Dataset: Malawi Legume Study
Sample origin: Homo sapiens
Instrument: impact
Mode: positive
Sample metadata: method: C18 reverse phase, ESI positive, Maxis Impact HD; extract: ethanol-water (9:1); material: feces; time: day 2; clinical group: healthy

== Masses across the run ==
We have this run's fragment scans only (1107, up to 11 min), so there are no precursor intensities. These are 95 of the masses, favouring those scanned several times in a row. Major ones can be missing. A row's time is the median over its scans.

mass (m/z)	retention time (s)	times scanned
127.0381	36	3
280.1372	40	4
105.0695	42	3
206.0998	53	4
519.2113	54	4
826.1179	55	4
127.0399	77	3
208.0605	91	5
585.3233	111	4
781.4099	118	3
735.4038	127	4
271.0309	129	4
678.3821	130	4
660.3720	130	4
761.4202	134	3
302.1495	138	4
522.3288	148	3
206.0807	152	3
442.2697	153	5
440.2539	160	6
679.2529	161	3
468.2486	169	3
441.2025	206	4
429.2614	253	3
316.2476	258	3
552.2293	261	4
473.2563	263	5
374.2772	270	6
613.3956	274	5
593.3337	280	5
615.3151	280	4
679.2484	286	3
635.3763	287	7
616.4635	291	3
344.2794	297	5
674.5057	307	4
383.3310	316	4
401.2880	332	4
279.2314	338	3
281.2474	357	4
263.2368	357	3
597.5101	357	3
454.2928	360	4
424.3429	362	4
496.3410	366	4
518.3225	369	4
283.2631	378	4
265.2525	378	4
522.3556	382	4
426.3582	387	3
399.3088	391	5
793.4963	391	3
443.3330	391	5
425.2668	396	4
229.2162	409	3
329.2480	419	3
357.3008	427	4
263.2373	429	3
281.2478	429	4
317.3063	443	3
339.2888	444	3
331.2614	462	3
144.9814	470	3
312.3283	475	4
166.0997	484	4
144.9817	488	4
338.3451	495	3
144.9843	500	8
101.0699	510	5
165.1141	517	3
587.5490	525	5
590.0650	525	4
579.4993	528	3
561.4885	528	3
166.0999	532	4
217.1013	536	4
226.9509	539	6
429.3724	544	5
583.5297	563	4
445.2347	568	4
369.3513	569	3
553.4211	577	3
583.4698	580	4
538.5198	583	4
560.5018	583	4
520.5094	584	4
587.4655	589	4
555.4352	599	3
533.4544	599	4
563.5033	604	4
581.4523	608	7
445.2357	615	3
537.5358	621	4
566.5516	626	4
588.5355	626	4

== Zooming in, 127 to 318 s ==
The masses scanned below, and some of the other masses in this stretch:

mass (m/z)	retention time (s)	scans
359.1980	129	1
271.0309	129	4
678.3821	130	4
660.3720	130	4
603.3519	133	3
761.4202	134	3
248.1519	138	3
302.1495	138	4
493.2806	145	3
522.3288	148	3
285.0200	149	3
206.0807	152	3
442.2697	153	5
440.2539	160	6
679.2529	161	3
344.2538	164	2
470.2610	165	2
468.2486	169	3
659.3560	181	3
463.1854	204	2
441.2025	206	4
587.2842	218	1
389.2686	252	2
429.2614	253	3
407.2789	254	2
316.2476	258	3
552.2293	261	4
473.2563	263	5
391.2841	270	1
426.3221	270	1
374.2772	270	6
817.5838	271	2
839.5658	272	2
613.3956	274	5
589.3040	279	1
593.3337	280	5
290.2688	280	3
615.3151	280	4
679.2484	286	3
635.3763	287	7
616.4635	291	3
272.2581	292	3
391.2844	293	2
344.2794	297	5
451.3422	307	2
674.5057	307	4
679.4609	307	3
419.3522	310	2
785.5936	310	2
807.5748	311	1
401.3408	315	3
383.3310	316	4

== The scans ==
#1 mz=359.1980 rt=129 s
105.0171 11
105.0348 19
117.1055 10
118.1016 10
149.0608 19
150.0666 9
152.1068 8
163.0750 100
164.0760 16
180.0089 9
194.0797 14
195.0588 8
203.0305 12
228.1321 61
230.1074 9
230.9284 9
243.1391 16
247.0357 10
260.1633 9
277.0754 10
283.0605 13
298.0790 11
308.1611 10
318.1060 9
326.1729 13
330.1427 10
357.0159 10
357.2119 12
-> Tentative composition C20H27N2O4+. A better scan would help confirm this. Estimated probability 0.79.
Peak formulas, by exact mass:
- 105.0171 = C3H5O4+
- 105.0348 = C7H5O+
- 149.0608 = C9H9O2+
- 152.1068 = C9H14NO+
- 163.0750 = C10H11O2+
- 194.0797 = C10H12NO3+
- 243.1391 = C16H19O2+
- 260.1633 = C16H22NO2+ (loss of C4H5NO2)

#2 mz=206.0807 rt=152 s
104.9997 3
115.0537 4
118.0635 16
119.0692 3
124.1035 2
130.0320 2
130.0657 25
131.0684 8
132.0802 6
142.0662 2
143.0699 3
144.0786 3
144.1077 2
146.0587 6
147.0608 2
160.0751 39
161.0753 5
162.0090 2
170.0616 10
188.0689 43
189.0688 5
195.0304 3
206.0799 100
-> Tentative: Indolelactic acid (C11H11NO3, [M+H]+), O=C(O)C(O)Cc1c[nH]c2ccccc12, or a close isomer.
Peak formulas, by exact mass:
- 115.0537 = C9H7+ (loss of C2H5NO3)
- 118.0635 = C8H8N+ (loss of C3H4O3)
- 130.0657 = C9H8N+ (loss of C2H4O3)
- 132.0802 = C9H10N+ (loss of C2H2O3)
- 142.0662 = C10H8N+ (loss of CH2O2 + H2O)
- 144.0786 = C10H10N+ (loss of CH2O3)
- 146.0587 = C9H8NO+ (loss of C2H4O2)
- 160.0751 = C10H10NO+ (loss of CH2O2)
- 188.0689 = C11H10NO2+ (loss of H2O)
- 206.0799 = C11H12NO3+ (precursor)

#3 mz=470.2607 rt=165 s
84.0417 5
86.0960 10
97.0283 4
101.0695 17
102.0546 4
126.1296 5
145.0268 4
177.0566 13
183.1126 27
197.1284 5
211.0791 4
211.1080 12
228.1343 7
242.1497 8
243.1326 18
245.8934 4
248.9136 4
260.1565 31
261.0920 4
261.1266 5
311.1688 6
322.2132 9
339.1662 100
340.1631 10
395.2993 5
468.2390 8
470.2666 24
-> C21H36N5O7+; most likely C21H35N5O7 as [M+H]+. No structure assigned. Estimated probability 0.92. Likely class: Polypeptides.
Peak formulas, by exact mass:
- 86.0960 = C5H12N+
- 97.0283 = C5H5O2+
- 101.0695 = C4H9N2O+
- 102.0546 = C4H8NO2+
- 183.1126 = C9H15N2O2+
- 197.1284 = C10H17N2O2+
- 211.1080 = C10H15N2O3+
- 228.1343 = C10H18N3O3+
- 242.1497 = C11H20N3O3+
- 243.1326 = C11H19N2O4+
- 311.1688 = C14H23N4O4+
- 322.2132 = C17H28N3O3+
Possible structures for C21H35N5O7 [M+H]+ (probability):
- 0.12 CC(C)CC(NC(=O)C(CCC(N)=O)NC(=O)C(NC(=O)C1CCC(=O)N1)C(C)C)C(=O)O (in silico)
- 0.07 CCC(C)C(NC(=O)C(CCC(N)=O)NC(=O)C(NC(=O)C1CCC(=O)N1)C(C)C)C(=O)O (in silico)
- 0.81 other

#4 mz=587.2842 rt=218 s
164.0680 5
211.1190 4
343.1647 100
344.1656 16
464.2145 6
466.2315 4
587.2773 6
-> C33H39N4O6+; most likely C33H38N4O6 as [M+H]+. No structure assigned. Estimated probability 0.94. Likely class: Tetrapyrroles and derivatives.
Peak formulas, by exact mass:
- 464.2145 = C26H30N3O5+
Possible structures for C33H38N4O6 [M+H]+ (probability):
- 0.13 C=CC1=C(C)C(Cc2[nH]c(C=C3N=C(CC4NC(=O)C(C)=C4C=C)C(C)=C3CCC(=O)O)c(CCC(=O)O)c2C)NC1=O (in silico)
- 0.87 other

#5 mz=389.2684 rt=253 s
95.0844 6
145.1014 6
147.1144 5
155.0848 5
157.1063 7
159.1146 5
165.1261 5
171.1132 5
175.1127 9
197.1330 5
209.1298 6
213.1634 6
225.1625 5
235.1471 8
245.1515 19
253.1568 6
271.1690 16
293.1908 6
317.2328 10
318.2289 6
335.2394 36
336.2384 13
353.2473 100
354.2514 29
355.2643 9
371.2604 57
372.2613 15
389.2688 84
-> Composition C24H37O4+; not identified further. Estimated probability 1.00.
Peak formulas, by exact mass:
- 95.0844 = C7H11+
- 145.1014 = C11H13+
- 155.0848 = C12H11+
- 165.1261 = C11H17O+
- 175.1127 = C12H15O+
- 197.1330 = C15H17+
- 209.1298 = C16H17+
- 213.1634 = C16H21+
- 225.1625 = C17H21+
- 245.1515 = C16H21O2+
- 271.1690 = C18H23O2+
- 293.1908 = C21H25O+
- 335.2394 = C24H31O+ (loss of 3 H2O)
- 353.2473 = C24H33O2+ (loss of 2 H2O)
- 371.2604 = C24H35O3+ (loss of H2O)
- 389.2688 = C24H37O4+ (precursor)

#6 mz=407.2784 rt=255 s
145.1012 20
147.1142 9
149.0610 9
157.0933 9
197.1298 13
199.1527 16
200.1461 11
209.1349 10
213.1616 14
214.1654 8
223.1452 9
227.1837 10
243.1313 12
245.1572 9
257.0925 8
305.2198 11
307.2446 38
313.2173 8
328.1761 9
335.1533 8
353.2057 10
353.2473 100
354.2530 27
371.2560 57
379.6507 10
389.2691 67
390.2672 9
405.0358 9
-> Composition C24H39O5+; not identified further. Estimated probability 0.98.
Peak formulas, by exact mass:
- 145.1012 = C11H13+
- 149.0610 = C9H9O2+
- 197.1298 = C15H17+
- 213.1616 = C16H21+
- 223.1452 = C17H19+
- 307.2446 = C16H35O5+
- 313.2173 = C21H29O2+
- 353.2473 = C24H33O2+ (loss of 3 H2O)
- 371.2560 = C24H35O3+ (loss of 2 H2O)
- 389.2691 = C24H37O4+ (loss of H2O)

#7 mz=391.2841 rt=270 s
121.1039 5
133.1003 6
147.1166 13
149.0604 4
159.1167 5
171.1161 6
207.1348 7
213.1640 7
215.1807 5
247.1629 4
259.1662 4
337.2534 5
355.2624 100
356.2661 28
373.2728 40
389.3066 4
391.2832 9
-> Composition C24H39O4+; not identified further. Estimated probability 1.00. Likely class: Steroids and steroid derivatives.
Peak formulas, by exact mass:
- 133.1003 = C10H13+
- 147.1166 = C11H15+
- 149.0604 = C9H9O2+
- 159.1167 = C12H15+
- 171.1161 = C13H15+
- 213.1640 = C16H21+
- 215.1807 = C16H23+
- 259.1662 = C17H23O2+
- 337.2534 = C24H33O+ (loss of 3 H2O)
- 355.2624 = C24H35O2+ (loss of 2 H2O)
- 373.2728 = C24H37O3+ (loss of H2O)
- 391.2832 = C24H39O4+ (precursor)

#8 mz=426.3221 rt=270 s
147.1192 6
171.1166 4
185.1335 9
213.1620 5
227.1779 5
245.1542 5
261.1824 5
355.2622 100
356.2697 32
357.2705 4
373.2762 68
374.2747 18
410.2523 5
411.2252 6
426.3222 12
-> Level 3: C24H40O5 | [M+NH4]+ | cholic acid or isomer | CC(CCC(=O)O)C1CCC2C3C(O)CC4CC(O)CCC4(C)C3CC(O)C12C.
Peak formulas, by exact mass:
- 171.1166 = C13H15+
- 185.1335 = C14H17+
- 213.1620 = C16H21+
- 227.1779 = C17H23+
- 355.2622 = C24H35O2+
- 373.2762 = C24H37O3+ (loss of 2 H2O + NH3)
- 426.3222 = C24H44NO5+ (precursor)

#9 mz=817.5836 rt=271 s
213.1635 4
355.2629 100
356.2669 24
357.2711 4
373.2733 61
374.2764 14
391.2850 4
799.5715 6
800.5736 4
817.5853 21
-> Comes out with scan 8, and the two masses fit one molecule, C24H40O5, as [M+NH4]+ there and [2M+H]+ here. So this ion is probably C48H81O10+.
Peak formulas, by exact mass:
- 213.1635 = C16H21+
- 355.2629 = C24H35O2+
- 373.2733 = C24H37O3+
- 391.2850 = C24H39O4+
- 799.5715 = C48H79O9+ (loss of H2O)
- 817.5853 = C48H81O10+ (precursor)

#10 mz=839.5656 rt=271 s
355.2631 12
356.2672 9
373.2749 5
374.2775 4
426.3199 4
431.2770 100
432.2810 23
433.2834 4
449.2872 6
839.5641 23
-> Elutes with scan 8, and the two masses fit one molecule, C24H40O5, as [M+NH4]+ there and [2M+Na]+ here. The ion is then C48H80NaO10+.
Peak formulas, by exact mass:
- 373.2749 = C24H37O3+
- 839.5641 = C48H80NaO10+ (precursor)

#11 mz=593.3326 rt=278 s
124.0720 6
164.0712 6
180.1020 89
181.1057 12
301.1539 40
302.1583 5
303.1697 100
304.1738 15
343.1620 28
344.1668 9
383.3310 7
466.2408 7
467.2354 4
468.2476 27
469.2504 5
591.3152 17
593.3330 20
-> C33H45N4O6+; most likely C33H44N4O6 as [M+H]+. No structure assigned. Estimated probability 0.98. Likely class: Tetrapyrroles and derivatives.
Peak formulas, by exact mass:
- 164.0712 = C9H10NO2+
- 180.1020 = C10H14NO2+
- 301.1539 = C17H21N2O3+
- 303.1697 = C17H23N2O3+
- 466.2408 = C31H32NO3+
- 467.2354 = C30H31N2O3+
- 593.3330 = C33H45N4O6+ (precursor)
Possible structures for C33H44N4O6 [M+H]+ (probability):
- 0.47 Urobilinogen, CCC1=C(C)C(Cc2[nH]c(Cc3[nH]c(CC4NC(=O)C(C)=C4CC)c(C)c3CCC(=O)O)c(CCC(=O)O)c2C)NC1=O
- 0.14 CCC1=C(C)C(Cc2[nH]c(Cc3[nH]c(CC4NC(=O)C(CC)=C4C)c(C)c3CCC(=O)O)c(CCC(=O)O)c2C)NC1=O
- 0.39 other

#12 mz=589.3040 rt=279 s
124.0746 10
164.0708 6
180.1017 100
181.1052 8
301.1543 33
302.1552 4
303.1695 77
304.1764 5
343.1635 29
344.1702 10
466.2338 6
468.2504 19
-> C33H41N4O6+; most likely C33H40N4O6 as [M+H]+. No structure assigned. Estimated probability 0.99.
Peak formulas, by exact mass:
- 124.0746 = C7H10NO+
- 164.0708 = C9H10NO2+
- 180.1017 = C10H14NO2+
- 301.1543 = C17H21N2O3+
- 303.1695 = C17H23N2O3+
- 304.1764 = C14H26NO6+
Possible structures for C33H40N4O6 [M+H]+ (probability):
- 0.40 C=CC1=C(C)C(Cc2[nH]c(Cc3[nH]c(CC4NC(=O)C(C)=C4C=C)c(C)c3CCC(=O)O)c(CCC(=O)O)c2C)NC1=O
- 0.03 C=CC1=C(C)C(Cc2[nH]c(Cc3[nH]c(CC4NC(=O)C(C=C)=C4C)c(C)c3CCC(=O)O)c(CCC(=O)O)c2C)NC1=O (in silico)
- 0.57 other

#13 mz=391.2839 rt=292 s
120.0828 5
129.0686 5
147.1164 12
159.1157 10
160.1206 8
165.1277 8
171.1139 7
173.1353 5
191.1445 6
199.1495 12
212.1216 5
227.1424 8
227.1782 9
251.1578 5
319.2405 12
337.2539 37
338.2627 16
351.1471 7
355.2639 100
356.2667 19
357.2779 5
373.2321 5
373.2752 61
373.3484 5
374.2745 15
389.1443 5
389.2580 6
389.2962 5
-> Level 3: C24H38O4 | [M+H]+ | 3a,7k-chenodeoxy-cholic-acid or isomer | C1CC2(C)C(C(C)CCC(=O)O)CCC2C2C(=O)CC3CC(O)CCC3(C)C12.
Peak formulas, by exact mass:
- 159.1157 = C12H15+
- 165.1277 = C11H17O+
- 191.1445 = C13H19O+
- 199.1495 = C15H19+
- 227.1782 = C17H23+
- 319.2405 = C24H31+
- 337.2539 = C24H33O+ (loss of 3 H2O)
- 355.2639 = C24H35O2+ (loss of 2 H2O)
- 373.2752 = C24H37O3+ (loss of H2O)

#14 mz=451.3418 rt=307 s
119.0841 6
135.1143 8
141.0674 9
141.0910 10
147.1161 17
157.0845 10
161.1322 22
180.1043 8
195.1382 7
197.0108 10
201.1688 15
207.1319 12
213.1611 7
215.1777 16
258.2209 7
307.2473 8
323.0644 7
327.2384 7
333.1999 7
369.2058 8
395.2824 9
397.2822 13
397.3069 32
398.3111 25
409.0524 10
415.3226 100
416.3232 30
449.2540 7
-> Composition C27H47O5+; not identified further. Estimated probability 0.98. Likely class: Steroids and steroid derivatives.
Peak formulas, by exact mass:
- 119.0841 = C9H11+
- 141.0910 = C8H13O2+
- 147.1161 = C11H15+
- 157.0845 = C8H13O3+
- 161.1322 = C12H17+
- 195.1382 = C12H19O2+
- 213.1611 = C16H21+
- 215.1777 = C16H23+
- 307.2473 = C16H35O5+
- 395.2824 = C23H39O5+ (loss of C4H8)
- 397.3069 = C27H41O2+ (loss of 3 H2O)
- 415.3226 = C27H43O3+ (loss of 2 H2O)

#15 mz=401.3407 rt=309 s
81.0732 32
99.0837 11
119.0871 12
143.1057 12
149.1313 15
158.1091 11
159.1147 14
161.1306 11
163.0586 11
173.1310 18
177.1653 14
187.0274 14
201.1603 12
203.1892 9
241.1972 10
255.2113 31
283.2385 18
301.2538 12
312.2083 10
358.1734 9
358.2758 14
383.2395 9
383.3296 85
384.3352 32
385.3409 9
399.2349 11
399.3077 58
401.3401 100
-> Composition C27H45O2+; not identified further. Estimated probability 0.93.
Peak formulas, by exact mass:
- 143.1057 = C8H15O2+
- 149.1313 = C11H17+
- 159.1147 = C12H15+
- 161.1306 = C12H17+
- 173.1310 = C13H17+
- 255.2113 = C19H27+
- 283.2385 = C21H31+
- 301.2538 = C21H33O+
- 383.3296 = C27H43O+ (loss of H2O)
- 401.3401 = C27H45O2+ (precursor)

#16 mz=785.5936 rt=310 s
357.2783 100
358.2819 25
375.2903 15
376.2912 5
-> Composition C48H81O8+; not identified further. Estimated probability 1.00. Likely class: Steroids and steroid derivatives.
Peak formulas, by exact mass:
- 357.2783 = C24H37O2+
- 375.2903 = C24H39O3+

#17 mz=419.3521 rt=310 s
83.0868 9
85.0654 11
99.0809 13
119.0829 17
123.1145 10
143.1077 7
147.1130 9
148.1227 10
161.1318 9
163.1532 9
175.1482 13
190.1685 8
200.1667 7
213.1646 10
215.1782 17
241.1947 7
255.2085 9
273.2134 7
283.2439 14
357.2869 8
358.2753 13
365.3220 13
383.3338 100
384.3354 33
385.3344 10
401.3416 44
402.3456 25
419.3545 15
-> Composition C27H47O3+; not identified further. Estimated probability 0.97.
Peak formulas, by exact mass:
- 83.0868 = C6H11+
- 85.0654 = C5H9O+
- 99.0809 = C6H11O+
- 143.1077 = C8H15O2+
- 161.1318 = C12H17+
- 175.1482 = C13H19+
- 213.1646 = C16H21+
- 215.1782 = C16H23+
- 365.3220 = C27H41+ (loss of 3 H2O)
- 383.3338 = C27H43O+ (loss of 2 H2O)
- 401.3416 = C27H45O2+ (loss of H2O)
- 419.3545 = C27H47O3+ (precursor)

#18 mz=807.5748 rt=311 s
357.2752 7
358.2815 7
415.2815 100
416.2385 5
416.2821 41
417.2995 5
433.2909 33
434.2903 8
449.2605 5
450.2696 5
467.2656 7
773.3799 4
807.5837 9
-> Composition C48H80NaO8+; not identified further. Estimated probability 0.97. Likely class: Steroids and steroid derivatives.
Peak formulas, by exact mass:
- 449.2605 = C27H38NaO4+
- 467.2656 = C25H39O8+

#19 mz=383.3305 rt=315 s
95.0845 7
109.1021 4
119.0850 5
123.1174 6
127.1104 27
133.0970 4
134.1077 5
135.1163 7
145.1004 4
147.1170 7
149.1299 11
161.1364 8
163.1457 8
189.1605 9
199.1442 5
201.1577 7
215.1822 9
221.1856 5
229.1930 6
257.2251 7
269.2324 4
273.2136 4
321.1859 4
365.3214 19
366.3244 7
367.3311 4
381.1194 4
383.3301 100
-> Composition C27H43O+; not identified further. Estimated probability 0.99.
Peak formulas, by exact mass:
- 95.0845 = C7H11+
- 109.1021 = C8H13+
- 119.0850 = C9H11+
- 123.1174 = C9H15+
- 127.1104 = C8H15O+
- 135.1163 = C10H15+
- 145.1004 = C11H13+
- 147.1170 = C11H15+
- 229.1930 = C17H25+
- 257.2251 = C19H29+
- 365.3214 = C27H41+ (loss of H2O)
- 383.3301 = C27H43O+ (precursor)

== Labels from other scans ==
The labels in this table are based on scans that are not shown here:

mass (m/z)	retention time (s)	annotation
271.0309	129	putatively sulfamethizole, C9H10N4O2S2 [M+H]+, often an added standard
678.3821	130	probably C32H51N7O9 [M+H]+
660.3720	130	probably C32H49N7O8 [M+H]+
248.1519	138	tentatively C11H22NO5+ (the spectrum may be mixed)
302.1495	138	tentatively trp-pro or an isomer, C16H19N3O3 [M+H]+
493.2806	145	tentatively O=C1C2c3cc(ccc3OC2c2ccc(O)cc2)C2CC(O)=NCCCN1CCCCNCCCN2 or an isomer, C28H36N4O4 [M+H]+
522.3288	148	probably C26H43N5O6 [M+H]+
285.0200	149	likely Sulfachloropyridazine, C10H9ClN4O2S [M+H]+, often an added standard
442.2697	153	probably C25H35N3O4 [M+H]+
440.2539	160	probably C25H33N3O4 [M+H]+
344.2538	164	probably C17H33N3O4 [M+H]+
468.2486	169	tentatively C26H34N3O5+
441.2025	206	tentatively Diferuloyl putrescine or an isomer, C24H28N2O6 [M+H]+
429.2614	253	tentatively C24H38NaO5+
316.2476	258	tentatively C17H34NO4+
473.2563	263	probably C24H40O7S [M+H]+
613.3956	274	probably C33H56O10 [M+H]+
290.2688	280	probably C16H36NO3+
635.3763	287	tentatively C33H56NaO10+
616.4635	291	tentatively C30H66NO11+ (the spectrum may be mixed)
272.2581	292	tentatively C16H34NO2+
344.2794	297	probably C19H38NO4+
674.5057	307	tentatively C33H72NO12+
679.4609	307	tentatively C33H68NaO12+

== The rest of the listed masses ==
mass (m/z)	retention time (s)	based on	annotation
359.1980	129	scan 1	tentatively C20H27N2O4+
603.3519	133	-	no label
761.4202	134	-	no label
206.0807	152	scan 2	tentatively Indolelactic acid or an isomer, C11H11NO3 [M+H]+
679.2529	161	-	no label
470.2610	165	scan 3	probably C21H35N5O7 [M+H]+
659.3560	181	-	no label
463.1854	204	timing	probably [M+Na]+ of the molecule that gives 441.2025 (tentatively Diferuloyl putrescine or an isomer)
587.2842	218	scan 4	probably C33H38N4O6 [M+H]+
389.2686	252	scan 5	C24H37O4+
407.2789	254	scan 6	C24H39O5+
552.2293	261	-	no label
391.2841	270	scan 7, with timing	probably [M+H-H2O]+ of the molecule that gives 426.3221 (tentatively cholic acid or an isomer)
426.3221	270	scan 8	tentatively cholic acid or an isomer, C24H40O5 [M+NH4]+
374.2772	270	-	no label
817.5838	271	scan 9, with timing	probably [2M+H]+ of the molecule that gives 426.3221 (tentatively cholic acid or an isomer)
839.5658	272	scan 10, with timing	probably [2M+Na]+ of the molecule that gives 426.3221 (tentatively cholic acid or an isomer)
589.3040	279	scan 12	probably C33H40N4O6 [M+H]+
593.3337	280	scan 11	probably C33H44N4O6 [M+H]+
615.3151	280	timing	probably [M+Na]+ of the molecule that gives 593.3337 (C33H44N4O6)
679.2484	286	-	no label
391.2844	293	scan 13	tentatively 3a,7k-chenodeoxy-cholic-acid or an isomer, C24H38O4 [M+H]+
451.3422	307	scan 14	C27H47O5+
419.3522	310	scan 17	C27H47O3+
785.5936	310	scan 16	C48H81O8+
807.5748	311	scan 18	C48H80NaO8+
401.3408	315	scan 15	C27H45O2+
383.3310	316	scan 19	C27H43O+

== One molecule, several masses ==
- At 206 s, 2 masses probably come from one molecule, tentatively Diferuloyl putrescine or an isomer (C24H28N2O6): 441.2025 [M+H]+ and 463.1854 [M+Na]+.
- At 270 s, 4 masses probably come from one molecule, tentatively cholic acid or an isomer (C24H40O5): 426.3221 [M+NH4]+, 391.2841 [M+H-H2O]+, 817.5838 [2M+H]+ and 839.5658 [2M+Na]+.
- At 280 s, 2 masses probably come from one molecule, C33H44N4O6: 593.3337 [M+H]+ and 615.3151 [M+Na]+.